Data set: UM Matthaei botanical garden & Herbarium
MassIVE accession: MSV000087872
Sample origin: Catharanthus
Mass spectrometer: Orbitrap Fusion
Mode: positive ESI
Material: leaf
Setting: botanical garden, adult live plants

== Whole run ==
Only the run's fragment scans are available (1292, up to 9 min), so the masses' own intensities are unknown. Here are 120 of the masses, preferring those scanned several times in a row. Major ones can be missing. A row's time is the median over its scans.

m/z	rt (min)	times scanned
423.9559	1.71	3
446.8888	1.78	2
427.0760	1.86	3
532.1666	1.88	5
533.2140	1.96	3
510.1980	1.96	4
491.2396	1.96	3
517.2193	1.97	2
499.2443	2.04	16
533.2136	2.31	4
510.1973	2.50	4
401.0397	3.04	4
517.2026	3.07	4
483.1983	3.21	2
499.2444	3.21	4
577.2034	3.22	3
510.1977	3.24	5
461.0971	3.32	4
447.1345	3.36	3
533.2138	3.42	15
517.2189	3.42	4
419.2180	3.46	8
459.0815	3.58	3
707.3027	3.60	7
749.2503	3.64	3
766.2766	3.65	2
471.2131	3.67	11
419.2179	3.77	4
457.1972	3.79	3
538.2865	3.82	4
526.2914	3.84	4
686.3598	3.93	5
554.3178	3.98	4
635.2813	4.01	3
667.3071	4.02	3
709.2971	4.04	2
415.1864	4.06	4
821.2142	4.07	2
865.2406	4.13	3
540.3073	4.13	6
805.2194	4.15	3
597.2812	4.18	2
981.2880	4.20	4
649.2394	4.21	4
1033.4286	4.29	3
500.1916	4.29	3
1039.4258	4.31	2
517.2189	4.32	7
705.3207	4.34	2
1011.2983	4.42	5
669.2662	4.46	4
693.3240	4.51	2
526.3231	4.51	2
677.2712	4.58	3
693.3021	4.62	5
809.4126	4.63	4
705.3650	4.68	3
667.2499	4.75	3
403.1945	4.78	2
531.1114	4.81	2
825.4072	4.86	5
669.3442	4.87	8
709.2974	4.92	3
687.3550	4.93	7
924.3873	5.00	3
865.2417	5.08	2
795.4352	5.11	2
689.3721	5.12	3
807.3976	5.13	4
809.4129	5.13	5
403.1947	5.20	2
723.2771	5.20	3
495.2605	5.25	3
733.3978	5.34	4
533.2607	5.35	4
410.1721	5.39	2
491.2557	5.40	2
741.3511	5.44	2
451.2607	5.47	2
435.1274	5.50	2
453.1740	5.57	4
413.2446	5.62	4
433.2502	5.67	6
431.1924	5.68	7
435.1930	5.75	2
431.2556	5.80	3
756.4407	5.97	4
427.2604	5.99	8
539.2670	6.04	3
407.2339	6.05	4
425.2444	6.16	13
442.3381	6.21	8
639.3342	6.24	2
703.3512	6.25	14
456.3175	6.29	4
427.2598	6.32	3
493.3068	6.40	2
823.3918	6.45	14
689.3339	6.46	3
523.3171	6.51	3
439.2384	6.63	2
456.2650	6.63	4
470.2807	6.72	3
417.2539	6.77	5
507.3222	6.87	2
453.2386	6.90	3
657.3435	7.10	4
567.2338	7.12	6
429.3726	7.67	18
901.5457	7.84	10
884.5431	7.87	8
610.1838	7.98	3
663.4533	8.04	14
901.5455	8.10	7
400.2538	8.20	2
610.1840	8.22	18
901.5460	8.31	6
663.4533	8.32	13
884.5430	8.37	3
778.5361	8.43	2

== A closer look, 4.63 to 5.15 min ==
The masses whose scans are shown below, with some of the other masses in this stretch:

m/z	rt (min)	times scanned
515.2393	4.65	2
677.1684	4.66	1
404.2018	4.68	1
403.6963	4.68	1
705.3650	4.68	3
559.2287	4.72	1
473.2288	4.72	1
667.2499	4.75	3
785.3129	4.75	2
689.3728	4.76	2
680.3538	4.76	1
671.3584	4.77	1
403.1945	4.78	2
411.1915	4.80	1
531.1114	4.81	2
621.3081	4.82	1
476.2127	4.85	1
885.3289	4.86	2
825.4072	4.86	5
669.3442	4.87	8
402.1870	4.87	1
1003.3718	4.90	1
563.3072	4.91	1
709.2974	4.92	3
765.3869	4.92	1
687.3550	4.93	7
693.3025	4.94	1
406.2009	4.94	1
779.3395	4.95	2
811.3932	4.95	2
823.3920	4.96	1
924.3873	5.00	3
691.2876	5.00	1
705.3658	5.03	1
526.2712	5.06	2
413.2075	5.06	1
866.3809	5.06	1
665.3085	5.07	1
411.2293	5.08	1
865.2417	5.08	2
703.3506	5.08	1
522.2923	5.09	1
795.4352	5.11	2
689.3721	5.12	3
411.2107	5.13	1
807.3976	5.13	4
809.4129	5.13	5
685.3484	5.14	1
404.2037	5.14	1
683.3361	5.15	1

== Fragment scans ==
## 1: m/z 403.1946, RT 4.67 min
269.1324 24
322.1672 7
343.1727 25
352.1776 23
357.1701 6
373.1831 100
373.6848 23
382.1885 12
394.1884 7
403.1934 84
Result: Neutral losses: CH2O to 373.1831, C2H4O2 to 343.1727. Formula: undetermined. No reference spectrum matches.

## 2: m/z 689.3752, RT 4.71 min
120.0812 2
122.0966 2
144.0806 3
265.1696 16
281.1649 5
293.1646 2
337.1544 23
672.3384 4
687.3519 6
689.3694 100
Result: By mass alone: 144.0806 C10H10N+, 122.0966 C8H12N+, 120.0812 C8H10N+. Formula: undetermined. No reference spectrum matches.

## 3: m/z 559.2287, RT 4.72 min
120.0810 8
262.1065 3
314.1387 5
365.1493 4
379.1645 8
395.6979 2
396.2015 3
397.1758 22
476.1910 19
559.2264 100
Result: C28H35N2O10+; most likely C28H34N2O10 as [M+H]+. No structure assigned.
Assigned peaks:
m/z 120.0810 C8H10N+
m/z 262.1065 C14H16NO4+
m/z 314.1387 C18H20NO4+
m/z 365.1493 C21H21N2O4+ loss of C7H14O6
m/z 379.1645 C22H23N2O4+ loss of C6H12O6
m/z 396.2015 C20H30NO7+ loss of C8H5NO3
m/z 397.1758 C22H25N2O5+ loss of C6H10O5
m/z 476.1910 C24H30NO9+ loss of C4H5NO
m/z 559.2264 precursor

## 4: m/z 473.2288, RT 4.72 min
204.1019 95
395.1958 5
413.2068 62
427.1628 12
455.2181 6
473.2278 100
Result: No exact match. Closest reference: Vindoline, CCC12C=CCN3CCC4(c5ccc(OC)cc5N(C)C4C(O)(C(=O)OC)C1OC(C)=O)C32 ([M+H]+ 457.2333), shifted by +15.9949 (+O). That gives C25H32N2O7 ([M+H]+). Likely change: an extra oxygen (hydroxylated or oxidized form). The formula is firmer than the structure.
Assigned peaks:
m/z 204.1019 C12H14NO2+
m/z 395.1958 C23H27N2O4+ loss of C2H6O3
m/z 413.2068 C23H29N2O5+ loss of C2H4O2
m/z 455.2181 C25H31N2O6+ loss of H2O
m/z 473.2278 precursor

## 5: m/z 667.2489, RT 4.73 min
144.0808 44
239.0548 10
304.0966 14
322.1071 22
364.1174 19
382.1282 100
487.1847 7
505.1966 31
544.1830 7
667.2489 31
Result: Best ion formula, uncertain: C34H39N2O12+.
Assigned peaks:
m/z 144.0808 C10H10N+
m/z 239.0548 C11H11O6+
m/z 304.0966 C19H14NO3+
m/z 322.1071 C19H16NO4+
m/z 364.1174 C21H18NO5+
m/z 382.1282 C21H20NO6+
m/z 505.1966 C28H29N2O7+ loss of C6H10O5
m/z 544.1830 C27H30NO11+ loss of C7H9NO
m/z 667.2489 precursor

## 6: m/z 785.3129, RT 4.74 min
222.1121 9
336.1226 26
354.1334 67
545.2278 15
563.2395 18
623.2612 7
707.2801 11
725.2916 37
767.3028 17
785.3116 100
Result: Neutral losses: H2O to 767.3028, C2H4O2 to 725.2916, C6H10O5 to 623.2612. Formula: undetermined. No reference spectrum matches.

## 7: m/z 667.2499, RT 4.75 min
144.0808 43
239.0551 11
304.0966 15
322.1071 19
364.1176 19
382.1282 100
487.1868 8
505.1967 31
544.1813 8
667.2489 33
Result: Best ion formula, uncertain: C34H39N2O12+.
Assigned peaks:
m/z 144.0808 C10H10N+
m/z 239.0551 C11H11O6+
m/z 304.0966 C19H14NO3+
m/z 322.1071 C19H16NO4+
m/z 364.1176 C21H18NO5+
m/z 382.1282 C21H20NO6+
m/z 487.1868 C28H27N2O6+ loss of C6H12O6
m/z 505.1967 C28H29N2O7+ loss of C6H10O5
m/z 544.1813 C27H30NO11+ loss of C7H9NO
m/z 667.2489 precursor

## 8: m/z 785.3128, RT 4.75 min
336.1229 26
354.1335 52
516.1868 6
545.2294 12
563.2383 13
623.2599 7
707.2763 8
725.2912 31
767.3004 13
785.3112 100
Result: Neutral losses: H2O to 767.3004, C2H4O2 to 725.2912, C6H10O5 to 623.2599. Formula: undetermined. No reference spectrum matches.

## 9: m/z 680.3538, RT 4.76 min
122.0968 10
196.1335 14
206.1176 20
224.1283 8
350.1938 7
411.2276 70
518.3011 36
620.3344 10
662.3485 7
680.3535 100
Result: Neutral losses: C2H4O2 to 620.3344, C6H10O5 to 518.3011. By mass alone: 122.0968 C8H12N+. Formula: undetermined. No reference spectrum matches.

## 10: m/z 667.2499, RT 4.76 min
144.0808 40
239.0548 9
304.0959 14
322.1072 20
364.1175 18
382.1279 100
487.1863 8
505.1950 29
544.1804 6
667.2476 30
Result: Best ion formula, uncertain: C34H39N2O12+.
Assigned peaks:
m/z 144.0808 C10H10N+
m/z 239.0548 C11H11O6+
m/z 304.0959 C19H14NO3+
m/z 322.1072 C19H16NO4+
m/z 364.1175 C21H18NO5+
m/z 382.1279 C21H20NO6+
m/z 487.1863 C28H27N2O6+ loss of C6H12O6
m/z 544.1804 C27H30NO11+ loss of C7H9NO
m/z 667.2476 precursor

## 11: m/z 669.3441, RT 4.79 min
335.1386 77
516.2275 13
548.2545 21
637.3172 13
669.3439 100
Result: Best ion formula, uncertain: C42H45N4O4+. A better scan would help confirm this.
Assigned peaks:
m/z 335.1386 C20H19N2O3+
m/z 516.2275 C33H30N3O3+ loss of C9H15NO
m/z 548.2545 C34H34N3O4+ loss of C8H11N
m/z 637.3172 C41H41N4O3+ loss of CH4O
m/z 669.3439 precursor
Chance of each structure for C42H44N4O4 [M+H]+:
CCC12C=CCN3CCC4(C(=C(C(=O)OC)C1)Nc1ccc(C5CC67c8ccccc8NC68C=CC6(C=CCN5C67)CC8C(=O)OC)cc14)C32 (in silico) 0.10
not listed 0.90

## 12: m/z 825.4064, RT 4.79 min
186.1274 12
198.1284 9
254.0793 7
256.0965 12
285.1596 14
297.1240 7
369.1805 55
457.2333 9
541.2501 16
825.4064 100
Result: C46H57N4O10+; most likely C46H56N4O10 as [M+H]+. No structure assigned.
Assigned peaks:
m/z 186.1274 C13H16N+
m/z 198.1284 C14H16N+
m/z 256.0965 C15H14NO3+
m/z 285.1596 C17H21N2O2+
m/z 297.1240 C17H17N2O3+
m/z 369.1805 C21H25N2O4+
m/z 457.2333 C25H33N2O6+
m/z 825.4064 precursor

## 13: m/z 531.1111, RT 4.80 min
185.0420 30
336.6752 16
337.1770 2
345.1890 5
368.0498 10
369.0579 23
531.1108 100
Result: Likely Syringetin-3-O-glucoside, COc1cc(-c2oc3cc(O)cc(O)c3c(=O)c2OC2OC(CO)C(O)C(O)C2O)cc(OC)c1O or a close isomer (C23H24O13, [M+Na]+). Likely class: Flavonoids.
Assigned peaks:
m/z 185.0420 C6H10NaO5+
m/z 368.0498 C17H13NaO8+•
m/z 369.0579 C17H14NaO8+ loss of C6H10O5
m/z 531.1108 precursor
Chance of each structure for C23H24O13 [M+Na]+:
Syringetin-3-O-glucoside, COc1cc(-c2oc3cc(O)cc(O)c3c(=O)c2OC2OC(CO)C(O)C(O)C2O)cc(OC)c1O 0.07
eupatolitin 3-glucoside, COc1cc2oc(-c3ccc(O)c(O)c3)c(OC3OC(CO)C(O)C(O)C3O)c(=O)c2c(O)c1OC 0.04
not listed 0.89

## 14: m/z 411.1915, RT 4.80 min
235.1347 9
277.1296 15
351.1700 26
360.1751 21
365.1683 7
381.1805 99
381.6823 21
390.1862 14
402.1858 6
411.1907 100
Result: Best ion formula, uncertain: C23H27N2O5+.
Assigned peaks:
m/z 351.1700 C21H23N2O3+ loss of C2H4O2
m/z 381.1805 C22H25N2O4+ loss of CH2O
m/z 411.1907 precursor

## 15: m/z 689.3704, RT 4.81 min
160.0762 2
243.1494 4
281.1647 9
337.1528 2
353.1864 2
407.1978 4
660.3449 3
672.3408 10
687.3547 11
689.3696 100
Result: Best ion formula, uncertain: C42H49N4O5+.
Assigned peaks:
m/z 160.0762 C10H10NO+
m/z 243.1494 C15H19N2O+
m/z 281.1647 C18H21N2O+
m/z 353.1864 C21H25N2O3+
m/z 407.1978 C24H27N2O4+
m/z 660.3449 C41H46N3O5+ loss of CH3N
m/z 672.3408 C42H46N3O5+ loss of NH3
m/z 689.3696 precursor

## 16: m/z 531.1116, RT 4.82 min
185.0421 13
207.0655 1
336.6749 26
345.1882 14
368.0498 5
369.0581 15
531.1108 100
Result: Ion formula C23H24NaO13+; adduct and structure open. A better scan would help confirm this.

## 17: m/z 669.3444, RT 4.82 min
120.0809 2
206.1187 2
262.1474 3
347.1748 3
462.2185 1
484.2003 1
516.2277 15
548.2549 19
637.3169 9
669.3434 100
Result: C42H45N4O4+; most likely C42H44N4O4 as [M+H]+. No structure assigned.
Assigned peaks:
m/z 120.0809 C8H10N+
m/z 206.1187 C12H16NO2+
m/z 262.1474 C18H18N2+•
m/z 347.1748 C22H23N2O2+
m/z 462.2185 C30H28N3O2+
m/z 484.2003 C32H26N3O2+ loss of C10H19NO2
m/z 516.2277 C33H30N3O3+ loss of C9H15NO
m/z 548.2549 C34H34N3O4+ loss of C8H11N
m/z 637.3169 C41H41N4O3+ loss of CH4O
m/z 669.3434 precursor
Chance of each structure for C42H44N4O4 [M+H]+:
CCC12C=CCN3CCC4(C(=C(C(=O)OC)C1)Nc1ccc(C5CC67c8ccccc8NC68C=CC6(C=CCN5C67)CC8C(=O)OC)cc14)C32 (in silico) 0.16
not listed 0.84

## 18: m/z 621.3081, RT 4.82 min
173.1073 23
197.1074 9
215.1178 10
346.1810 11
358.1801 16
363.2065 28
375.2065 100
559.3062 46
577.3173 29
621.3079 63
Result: C37H41N4O5+; most likely C37H40N4O5 as [M+H]+. No structure assigned.
Assigned peaks:
m/z 173.1073 C11H13N2+
m/z 197.1074 C13H13N2+
m/z 215.1178 C13H15N2O+
m/z 346.1810 C23H24NO2+
m/z 358.1801 C24H24NO2+
m/z 363.2065 C23H27N2O2+
m/z 375.2065 C24H27N2O2+
m/z 559.3062 C36H39N4O2+ loss of CH2O3
m/z 577.3173 C36H41N4O3+ loss of CO2
m/z 621.3079 precursor

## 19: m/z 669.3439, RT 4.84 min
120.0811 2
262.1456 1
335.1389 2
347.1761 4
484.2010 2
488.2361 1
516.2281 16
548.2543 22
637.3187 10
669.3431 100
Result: C42H45N4O4+; most likely C42H44N4O4 as [M+H]+. No structure assigned.
Assigned peaks:
m/z 120.0811 C8H10N+
m/z 335.1389 C20H19N2O3+
m/z 347.1761 C22H23N2O2+
m/z 484.2010 C32H26N3O2+ loss of C10H19NO2
m/z 516.2281 C33H30N3O3+ loss of C9H15NO
m/z 548.2543 C34H34N3O4+ loss of C8H11N
m/z 637.3187 C41H41N4O3+ loss of CH4O
m/z 669.3431 precursor
Chance of each structure for C42H44N4O4 [M+H]+:
CCC12C=CCN3CCC4(C(=C(C(=O)OC)C1)Nc1ccc(C5CC67c8ccccc8NC68C=CC6(C=CCN5C67)CC8C(=O)OC)cc14)C32 (in silico) 0.16
not listed 0.84

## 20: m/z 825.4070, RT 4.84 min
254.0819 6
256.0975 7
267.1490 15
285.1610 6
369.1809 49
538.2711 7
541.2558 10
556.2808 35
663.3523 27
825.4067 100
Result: C46H57N4O10+; most likely C46H56N4O10 as [M+H]+. No structure assigned.
Assigned peaks:
m/z 254.0819 C15H12NO3+
m/z 256.0975 C15H14NO3+
m/z 267.1490 C17H19N2O+
m/z 285.1610 C17H21N2O2+
m/z 369.1809 C21H25N2O4+
m/z 538.2711 C33H36N3O4+
m/z 541.2558 C29H37N2O8+
m/z 556.2808 C33H38N3O5+
m/z 825.4067 precursor

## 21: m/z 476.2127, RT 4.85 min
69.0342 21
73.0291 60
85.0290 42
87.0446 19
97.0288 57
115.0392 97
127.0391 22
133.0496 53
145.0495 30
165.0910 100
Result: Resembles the [M+NH4]+ spectrum of a known compound (CC(C)=CCc1cc(OC2OC(COC3OCC(O)(CO)C3O)C(O)C(O)C2O)ccc1O, m/z 490.2283); the precursor differs by -CH2. Likely C21H30O11, observed as [M+NH4]+. Likely change: one CH2 fewer (demethylated form or lower homolog). The scaffold is a hypothesis.
Assigned peaks:
m/z 69.0342 C4H5O+
m/z 73.0291 C3H5O2+
m/z 85.0290 C4H5O2+
m/z 87.0446 C4H7O2+
m/z 97.0288 C5H5O2+
m/z 115.0392 C5H7O3+
m/z 127.0391 C6H7O3+
m/z 133.0496 C5H9O4+
m/z 145.0495 C6H9O4+
m/z 165.0910 C10H13O2+

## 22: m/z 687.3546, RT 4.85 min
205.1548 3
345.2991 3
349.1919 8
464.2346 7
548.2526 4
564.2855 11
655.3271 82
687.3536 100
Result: Best ion formula, uncertain: C42H47N4O5+.
Assigned peaks:
m/z 205.1548 C9H21N2O3+
m/z 349.1919 C22H25N2O2+
m/z 464.2346 C30H30N3O2+
m/z 548.2526 C34H34N3O4+ loss of C8H13NO
m/z 564.2855 C35H38N3O4+ loss of C7H9NO
m/z 655.3271 C41H43N4O4+ loss of CH4O
m/z 687.3536 precursor
Chance of each structure for C42H46N4O5 [M+H]+:
CCC12CC3CC4(CN5c6ccccc6C6(CCN(CC7OC71)C26)C35)C(=O)N1CCC23C(=C(C(=O)OC)CC5(CCOC45)C12)Nc1ccccc13 0.20
CCC12CC(C(=O)OC)=C3Nc4ccccc4C34CCN(C(c3ccc5c(c3)C36CCN7CC=CC8(CCC3(N5)C(C(=O)OC)C8)C76)C3OC31)C42 0.05
CCC12CC3CC45CN6c7ccccc7C7(CCN(CC8OC81)C27)C36OC4N1CCC23C(=C(C(=O)OC)CC4(CCOC54)C12)Nc1ccccc13 0.04
not listed 0.71

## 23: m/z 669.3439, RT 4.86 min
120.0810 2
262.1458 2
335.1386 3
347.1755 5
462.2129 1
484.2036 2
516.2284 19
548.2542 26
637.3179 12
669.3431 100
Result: C42H45N4O4+; most likely C42H44N4O4 as [M+H]+. No structure assigned.
Assigned peaks:
m/z 120.0810 C8H10N+
m/z 335.1386 C20H19N2O3+
m/z 347.1755 C22H23N2O2+
m/z 484.2036 C32H26N3O2+ loss of C10H19NO2
m/z 516.2284 C33H30N3O3+ loss of C9H15NO
m/z 548.2542 C34H34N3O4+ loss of C8H11N
m/z 637.3179 C41H41N4O3+ loss of CH4O
m/z 669.3431 precursor
Chance of each structure for C42H44N4O4 [M+H]+:
CCC12C=CCN3CCC4(C(=C(C(=O)OC)C1)Nc1ccc(C5CC67c8ccccc8NC68C=CC6(C=CCN5C67)CC8C(=O)OC)cc14)C32 (in silico) 0.16
not listed 0.84

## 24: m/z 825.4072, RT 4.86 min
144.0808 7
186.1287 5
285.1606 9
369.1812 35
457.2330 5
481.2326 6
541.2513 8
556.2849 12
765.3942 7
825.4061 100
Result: C46H57N4O10+; most likely C46H56N4O10 as [M+H]+. No structure assigned.
Assigned peaks:
m/z 144.0808 C10H10N+
m/z 186.1287 C13H16N+
m/z 285.1606 C17H21N2O2+
m/z 369.1812 C21H25N2O4+
m/z 457.2330 C25H33N2O6+
m/z 481.2326 C27H33N2O6+
m/z 825.4061 precursor

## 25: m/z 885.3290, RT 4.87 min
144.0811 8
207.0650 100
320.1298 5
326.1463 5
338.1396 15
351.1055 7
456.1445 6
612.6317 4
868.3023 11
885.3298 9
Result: Neutral losses: NH3 to 868.3023. By mass alone: 144.0811 C10H10N+. Formula: undetermined. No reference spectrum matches.

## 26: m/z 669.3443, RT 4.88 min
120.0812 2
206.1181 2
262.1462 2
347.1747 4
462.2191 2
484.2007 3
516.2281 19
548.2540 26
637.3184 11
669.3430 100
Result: C42H45N4O4+; most likely C42H44N4O4 as [M+H]+. No structure assigned.
Assigned peaks:
m/z 120.0812 C8H10N+
m/z 206.1181 C12H16NO2+
m/z 347.1747 C22H23N2O2+
m/z 462.2191 C30H28N3O2+
m/z 484.2007 C32H26N3O2+ loss of C10H19NO2
m/z 516.2281 C33H30N3O3+ loss of C9H15NO
m/z 548.2540 C34H34N3O4+ loss of C8H11N
m/z 637.3184 C41H41N4O3+ loss of CH4O
m/z 669.3430 precursor
Chance of each structure for C42H44N4O4 [M+H]+:
CCC12C=CCN3CCC4(C(=C(C(=O)OC)C1)Nc1ccc(C5CC67c8ccccc8NC68C=CC6(C=CCN5C67)CC8C(=O)OC)cc14)C32 (in silico) 0.16
not listed 0.84

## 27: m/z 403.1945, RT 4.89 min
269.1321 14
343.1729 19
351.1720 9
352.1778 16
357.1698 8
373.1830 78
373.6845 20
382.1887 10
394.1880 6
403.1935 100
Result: Neutral losses: CH2O to 373.1830, C2H4O2 to 343.1729. Formula: undetermined. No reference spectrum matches.

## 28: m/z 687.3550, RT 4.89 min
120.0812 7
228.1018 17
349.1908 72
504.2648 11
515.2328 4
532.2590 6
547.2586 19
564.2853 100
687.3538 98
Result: Tentatively CCC12CC(C(=O)OC)=C3Nc4ccccc4C34CCN(C(c3ccc5c(c3)C36CCN7CC=CC8(CCC3(N5)C(C(=O)OC)C8)C76)C3OC31)C42 or a related isomer (C42H46N4O5, [M+H]+).
Assigned peaks:
m/z 120.0812 C8H10N+
m/z 228.1018 C14H14NO2+
m/z 349.1908 C22H25N2O2+
m/z 504.2648 C33H34N3O2+ loss of C9H13NO3
m/z 515.2328 C34H31N2O3+ loss of C8H16N2O2
m/z 532.2590 C34H34N3O3+ loss of C8H13NO2
m/z 547.2586 C35H35N2O4+ loss of C7H12N2O
m/z 564.2853 C35H38N3O4+ loss of C7H9NO
m/z 687.3538 precursor

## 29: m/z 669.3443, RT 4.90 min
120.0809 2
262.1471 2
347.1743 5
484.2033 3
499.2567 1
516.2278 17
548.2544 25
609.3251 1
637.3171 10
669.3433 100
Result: C42H45N4O4+; most likely C42H44N4O4 as [M+H]+. No structure assigned.
Assigned peaks:
m/z 120.0809 C8H10N+
m/z 347.1743 C22H23N2O2+
m/z 484.2033 C32H26N3O2+ loss of C10H19NO2
m/z 516.2278 C33H30N3O3+ loss of C9H15NO
m/z 548.2544 C34H34N3O4+ loss of C8H11N
m/z 609.3251 C40H41N4O2+ loss of C2H4O2
m/z 637.3171 C41H41N4O3+ loss of CH4O
m/z 669.3433 precursor
Chance of each structure for C42H44N4O4 [M+H]+:
CCC12C=CCN3CCC4(C(=C(C(=O)OC)C1)Nc1ccc(C5CC67c8ccccc8NC68C=CC6(C=CCN5C67)CC8C(=O)OC)cc14)C32 (in silico) 0.16
not listed 0.84

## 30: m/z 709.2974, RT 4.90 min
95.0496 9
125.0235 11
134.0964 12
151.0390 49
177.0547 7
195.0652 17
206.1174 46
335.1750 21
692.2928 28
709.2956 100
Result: By mass alone: 134.0964 C9H12N+, 125.0235 C6H5O3+, 95.0496 C6H7O+. Tentative formulas, best first: C37H45N2O12+, score 0.27. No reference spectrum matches.

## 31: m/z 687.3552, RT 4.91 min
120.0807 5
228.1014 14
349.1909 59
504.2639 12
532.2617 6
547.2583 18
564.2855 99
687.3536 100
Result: Tentatively CCC12CC(C(=O)OC)=C3Nc4ccccc4C34CCN(C(c3ccc5c(c3)C36CCN7CC=CC8(CCC3(N5)C(C(=O)OC)C8)C76)C3OC31)C42 or a related isomer (C42H46N4O5, [M+H]+).
Assigned peaks:
m/z 120.0807 C8H10N+
m/z 228.1014 C14H14NO2+
m/z 349.1909 C22H25N2O2+
m/z 504.2639 C33H34N3O2+ loss of C9H13NO3
m/z 547.2583 C35H35N2O4+ loss of C7H12N2O
m/z 564.2855 C35H38N3O4+ loss of C7H9NO
m/z 687.3536 precursor

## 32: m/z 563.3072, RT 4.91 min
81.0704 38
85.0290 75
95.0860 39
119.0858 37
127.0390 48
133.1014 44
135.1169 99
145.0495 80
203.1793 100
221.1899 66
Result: Ion formula C27H47O12+; adduct and structure open.
Assigned peaks:
m/z 81.0704 C6H9+
m/z 85.0290 C4H5O2+
m/z 95.0860 C7H11+
m/z 119.0858 C9H11+
m/z 127.0390 C6H7O3+
m/z 133.1014 C10H13+
m/z 135.1169 C10H15+
m/z 145.0495 C6H9O4+
m/z 203.1793 C15H23+
m/z 221.1899 C15H25O+

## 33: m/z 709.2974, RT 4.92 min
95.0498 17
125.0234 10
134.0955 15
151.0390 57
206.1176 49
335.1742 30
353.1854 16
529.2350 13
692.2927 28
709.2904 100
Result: Neutral losses: C6H12O6 to 529.2350. By mass alone: 125.0234 C6H5O3+, 95.0498 C6H7O+. Tentative formulas, best first: C37H45N2O12+, score 0.11. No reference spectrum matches.

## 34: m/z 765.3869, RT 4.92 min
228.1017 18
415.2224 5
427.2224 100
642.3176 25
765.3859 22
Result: Best ion formula, uncertain: C44H53N4O8+. A better scan would help confirm this.
Assigned peaks:
m/z 228.1017 C14H14NO2+
m/z 415.2224 C23H31N2O5+
m/z 427.2224 C24H31N2O5+
m/z 642.3176 C37H44N3O7+ loss of C7H9NO
m/z 765.3859 precursor

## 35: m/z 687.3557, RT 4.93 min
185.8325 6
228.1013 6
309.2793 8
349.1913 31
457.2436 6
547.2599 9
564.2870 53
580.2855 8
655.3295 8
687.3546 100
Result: C42H47N4O5+; most likely C42H46N4O5 as [M+H]+. No structure assigned.
Assigned peaks:
m/z 228.1013 C14H14NO2+
m/z 349.1913 C22H25N2O2+
m/z 457.2436 C24H33N4O5+
m/z 547.2599 C35H35N2O4+ loss of C7H12N2O
m/z 564.2870 C35H38N3O4+ loss of C7H9NO
m/z 580.2855 C40H38NO3+ loss of C2H9N3O2
m/z 655.3295 C41H43N4O4+ loss of CH4O
m/z 687.3546 precursor

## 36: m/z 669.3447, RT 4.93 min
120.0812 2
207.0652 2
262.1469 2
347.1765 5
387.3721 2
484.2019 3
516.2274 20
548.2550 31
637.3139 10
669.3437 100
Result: C42H45N4O4+; most likely C42H44N4O4 as [M+H]+. No structure assigned.
Assigned peaks:
m/z 120.0812 C8H10N+
m/z 207.0652 C11H11O4+
m/z 347.1765 C22H23N2O2+
m/z 484.2019 C32H26N3O2+ loss of C10H19NO2
m/z 516.2274 C33H30N3O3+ loss of C9H15NO
m/z 548.2550 C34H34N3O4+ loss of C8H11N
m/z 669.3437 precursor
Chance of each structure for C42H44N4O4 [M+H]+:
CCC12C=CCN3CCC4(C(=C(C(=O)OC)C1)Nc1ccc(C5CC67c8ccccc8NC68C=CC6(C=CCN5C67)CC8C(=O)OC)cc14)C32 (in silico) 0.16
not listed 0.84

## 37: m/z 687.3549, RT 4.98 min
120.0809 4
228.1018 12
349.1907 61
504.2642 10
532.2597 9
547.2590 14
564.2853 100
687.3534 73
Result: Tentatively CCC12CC(C(=O)OC)=C3Nc4ccccc4C34CCN(C(c3ccc5c(c3)C36CCN7CC=CC8(CCC3(N5)C(C(=O)OC)C8)C76)C3OC31)C42 or a related isomer (C42H46N4O5, [M+H]+).
Assigned peaks:
m/z 120.0809 C8H10N+
m/z 228.1018 C14H14NO2+
m/z 349.1907 C22H25N2O2+
m/z 504.2642 C33H34N3O2+ loss of C9H13NO3
m/z 532.2597 C34H34N3O3+ loss of C8H13NO2
m/z 547.2590 C35H35N2O4+ loss of C7H12N2O
m/z 564.2853 C35H38N3O4+ loss of C7H9NO
m/z 687.3534 precursor

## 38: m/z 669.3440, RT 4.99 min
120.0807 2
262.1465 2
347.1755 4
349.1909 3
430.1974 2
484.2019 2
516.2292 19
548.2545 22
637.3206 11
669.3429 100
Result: C42H45N4O4+; most likely C42H44N4O4 as [M+H]+. No structure assigned.
Assigned peaks:
m/z 120.0807 C8H10N+
m/z 262.1465 C18H18N2+•
m/z 347.1755 C22H23N2O2+
m/z 349.1909 C22H25N2O2+
m/z 484.2019 C32H26N3O2+ loss of C10H19NO2
m/z 516.2292 C33H30N3O3+ loss of C9H15NO
m/z 548.2545 C34H34N3O4+ loss of C8H11N
m/z 637.3206 C41H41N4O3+ loss of CH4O
m/z 669.3429 precursor
Chance of each structure for C42H44N4O4 [M+H]+:
CCC12C=CCN3CCC4(C(=C(C(=O)OC)C1)Nc1ccc(C5CC67c8ccccc8NC68C=CC6(C=CCN5C67)CC8C(=O)OC)cc14)C32 (in silico) 0.16
not listed 0.84

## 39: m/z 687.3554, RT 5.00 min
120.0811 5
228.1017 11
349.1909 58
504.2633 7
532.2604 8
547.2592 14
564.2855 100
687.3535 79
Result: Tentatively CCC12CC(C(=O)OC)=C3Nc4ccccc4C34CCN(C(c3ccc5c(c3)C36CCN7CC=CC8(CCC3(N5)C(C(=O)OC)C8)C76)C3OC31)C42 or a related isomer (C42H46N4O5, [M+H]+).
Assigned peaks:
m/z 120.0811 C8H10N+
m/z 228.1017 C14H14NO2+
m/z 349.1909 C22H25N2O2+
m/z 504.2633 C33H34N3O2+ loss of C9H13NO3
m/z 532.2604 C34H34N3O3+ loss of C8H13NO2
m/z 547.2592 C35H35N2O4+ loss of C7H12N2O
m/z 564.2855 C35H38N3O4+ loss of C7H9NO
m/z 687.3535 precursor

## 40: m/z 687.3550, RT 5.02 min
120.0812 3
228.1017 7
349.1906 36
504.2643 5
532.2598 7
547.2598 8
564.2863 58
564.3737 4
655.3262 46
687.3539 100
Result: Tentatively CCC12CC(C(=O)OC)=C3Nc4ccccc4C34CCN(C(c3ccc5c(c3)C36CCN7CC=CC8(CCC3(N5)C(C(=O)OC)C8)C76)C3OC31)C42 or a related isomer (C42H46N4O5, [M+H]+).
Assigned peaks:
m/z 120.0812 C8H10N+
m/z 228.1017 C14H14NO2+
m/z 349.1906 C22H25N2O2+
m/z 504.2643 C33H34N3O2+ loss of C9H13NO3
m/z 532.2598 C34H34N3O3+ loss of C8H13NO2
m/z 547.2598 C35H35N2O4+ loss of C7H12N2O
m/z 564.2863 C35H38N3O4+ loss of C7H9NO
m/z 655.3262 C41H43N4O4+ loss of CH4O
m/z 687.3539 precursor

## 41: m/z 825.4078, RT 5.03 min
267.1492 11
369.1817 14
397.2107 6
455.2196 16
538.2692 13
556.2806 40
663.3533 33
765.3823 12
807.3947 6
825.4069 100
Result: C46H57N4O10+; most likely C46H56N4O10 as [M+H]+. No structure assigned.
Assigned peaks:
m/z 267.1492 C17H19N2O+
m/z 369.1817 C21H25N2O4+
m/z 455.2196 C25H31N2O6+
m/z 538.2692 C33H36N3O4+
m/z 556.2806 C33H38N3O5+
m/z 807.3947 C46H55N4O9+ loss of H2O
m/z 825.4069 precursor
Chance of each structure for C46H56N4O10 [M+H]+:
CCC12C[N+]3([O-])CCc4c([nH]c5ccccc45)C(C(=O)OC)(c4cc5c(cc4OC)N(C)C4C(O)(C(=O)OC)C(OC(C)=O)C6(CC)C=CCN7CCC54C76)CC(C3)C1O2 0.12
CCC12C=CCN3CCC4(c5cc(C6(C(=O)OC)CC7CN(CCc8c6[nH]c6ccccc86)C(O)C6(CC)OC76)c(OC)cc5N(C)C4C(O)(C(=O)OC)C1OC(C)=O)C32 0.09
CCC12C=CCN3CCC4(c5cc(C6(C(=O)OC)CC7CN8CCC9(C6=Nc6ccccc69)C7C(O)(C(C)O)C8)c(OC)cc5N(C)C4C(O)(C(=O)OC)C1OC(C)=O)C32 (in silico) 0.05
CCC12C=CCN3CCC4(c5cc(C6(C(=O)OC)CC7CN8CCC9(C6=Nc6ccccc69)C7C(O)(CCO)C8)c(OC)cc5N(C)C4C(O)(C(=O)OC)C1OC(C)=O)C32 (in silico) 0.03
not listed 0.71

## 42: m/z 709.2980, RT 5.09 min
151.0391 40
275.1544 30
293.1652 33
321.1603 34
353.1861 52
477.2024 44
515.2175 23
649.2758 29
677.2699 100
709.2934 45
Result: Neutral losses: CH4O to 677.2699, C2H4O2 to 649.2758. Formula: undetermined. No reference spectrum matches.

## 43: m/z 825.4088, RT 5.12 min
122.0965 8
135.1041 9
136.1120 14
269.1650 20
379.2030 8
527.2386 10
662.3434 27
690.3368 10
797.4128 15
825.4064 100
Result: C46H57N4O10+; most likely C46H56N4O10 as [M+H]+. No structure assigned. A better scan would help confirm this.
Assigned peaks:
m/z 122.0965 C8H12N+
m/z 135.1041 C9H13N+•
m/z 136.1120 C9H14N+
m/z 269.1650 C17H21N2O+
m/z 379.2030 C23H27N2O3+
m/z 527.2386 C28H35N2O8+
m/z 662.3434 C37H48N3O8+ loss of C9H9NO2
m/z 797.4128 C45H57N4O9+ loss of CO
m/z 825.4064 precursor
Chance of each structure for C46H56N4O10 [M+H]+:
CCC12C[N+]3([O-])CCc4c([nH]c5ccccc45)C(C(=O)OC)(c4cc5c(cc4OC)N(C)C4C(O)(C(=O)OC)C(OC(C)=O)C6(CC)C=CCN7CCC54C76)CC(C3)C1O2 0.09
CCC12C=CCN3CCC4(c5cc(C6(C(=O)OC)CC7CN(CCc8c6[nH]c6ccccc86)C(O)C6(CC)OC76)c(OC)cc5N(C)C4C(O)(C(=O)OC)C1OC(C)=O)C32 0.08
CCC12C=CCN3CCC4(c5cc(C6(C(=O)OC)CC7CN8CCC9(C6=Nc6ccccc69)C7C(O)(C(C)O)C8)c(OC)cc5N(C)C4C(O)(C(=O)OC)C1OC(C)=O)C32 (in silico) 0.04
not listed 0.79

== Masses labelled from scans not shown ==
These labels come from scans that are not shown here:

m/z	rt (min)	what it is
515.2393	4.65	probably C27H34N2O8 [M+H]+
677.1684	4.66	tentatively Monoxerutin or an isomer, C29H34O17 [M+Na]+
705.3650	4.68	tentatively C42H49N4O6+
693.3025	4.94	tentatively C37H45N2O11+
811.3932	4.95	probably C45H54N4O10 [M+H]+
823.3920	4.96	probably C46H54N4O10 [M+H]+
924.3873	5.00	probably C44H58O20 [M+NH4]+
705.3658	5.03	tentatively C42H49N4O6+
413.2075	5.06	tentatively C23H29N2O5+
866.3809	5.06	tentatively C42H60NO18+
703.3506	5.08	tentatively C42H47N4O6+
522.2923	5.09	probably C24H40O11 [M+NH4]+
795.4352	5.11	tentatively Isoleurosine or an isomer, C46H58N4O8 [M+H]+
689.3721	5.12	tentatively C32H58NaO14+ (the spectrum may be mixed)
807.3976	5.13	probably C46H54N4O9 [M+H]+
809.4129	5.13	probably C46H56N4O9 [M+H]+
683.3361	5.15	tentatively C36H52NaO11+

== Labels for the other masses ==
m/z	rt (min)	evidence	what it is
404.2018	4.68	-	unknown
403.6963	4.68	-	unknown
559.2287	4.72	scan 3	probably C28H34N2O10 [M+H]+
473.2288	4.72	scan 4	probably C25H32N2O7 [M+H]+
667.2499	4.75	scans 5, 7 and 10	tentatively C34H39N2O12+
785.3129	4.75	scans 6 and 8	unknown
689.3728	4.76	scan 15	tentatively C42H49N4O5+
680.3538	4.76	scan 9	unknown
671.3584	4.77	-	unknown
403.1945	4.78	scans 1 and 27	unknown
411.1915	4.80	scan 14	tentatively C23H27N2O5+
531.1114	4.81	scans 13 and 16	likely Syringetin-3-O-glucoside or an isomer, C23H24O13 [M+Na]+
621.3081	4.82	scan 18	probably C37H40N4O5 [M+H]+
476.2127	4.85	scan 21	probably C21H30O11 [M+NH4]+
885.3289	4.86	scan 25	unknown
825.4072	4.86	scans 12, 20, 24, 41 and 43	probably C46H56N4O10 [M+H]+
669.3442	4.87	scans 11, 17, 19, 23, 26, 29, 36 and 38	probably C42H44N4O4 [M+H]+
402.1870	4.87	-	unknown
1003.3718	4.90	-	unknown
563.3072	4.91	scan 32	C27H47O12+
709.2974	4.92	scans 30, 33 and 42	unknown
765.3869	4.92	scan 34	tentatively C44H53N4O8+
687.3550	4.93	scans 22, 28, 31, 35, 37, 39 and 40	tentatively CCC12CC(C(=O)OC)=C3Nc4ccccc4C34CCN(C(c3ccc5c(c3)C36CCN7CC=CC8(CCC3(N5)C(C(=O)OC)C8)C76)C3OC31)C42 or an isomer, C42H46N4O5 [M+H]+
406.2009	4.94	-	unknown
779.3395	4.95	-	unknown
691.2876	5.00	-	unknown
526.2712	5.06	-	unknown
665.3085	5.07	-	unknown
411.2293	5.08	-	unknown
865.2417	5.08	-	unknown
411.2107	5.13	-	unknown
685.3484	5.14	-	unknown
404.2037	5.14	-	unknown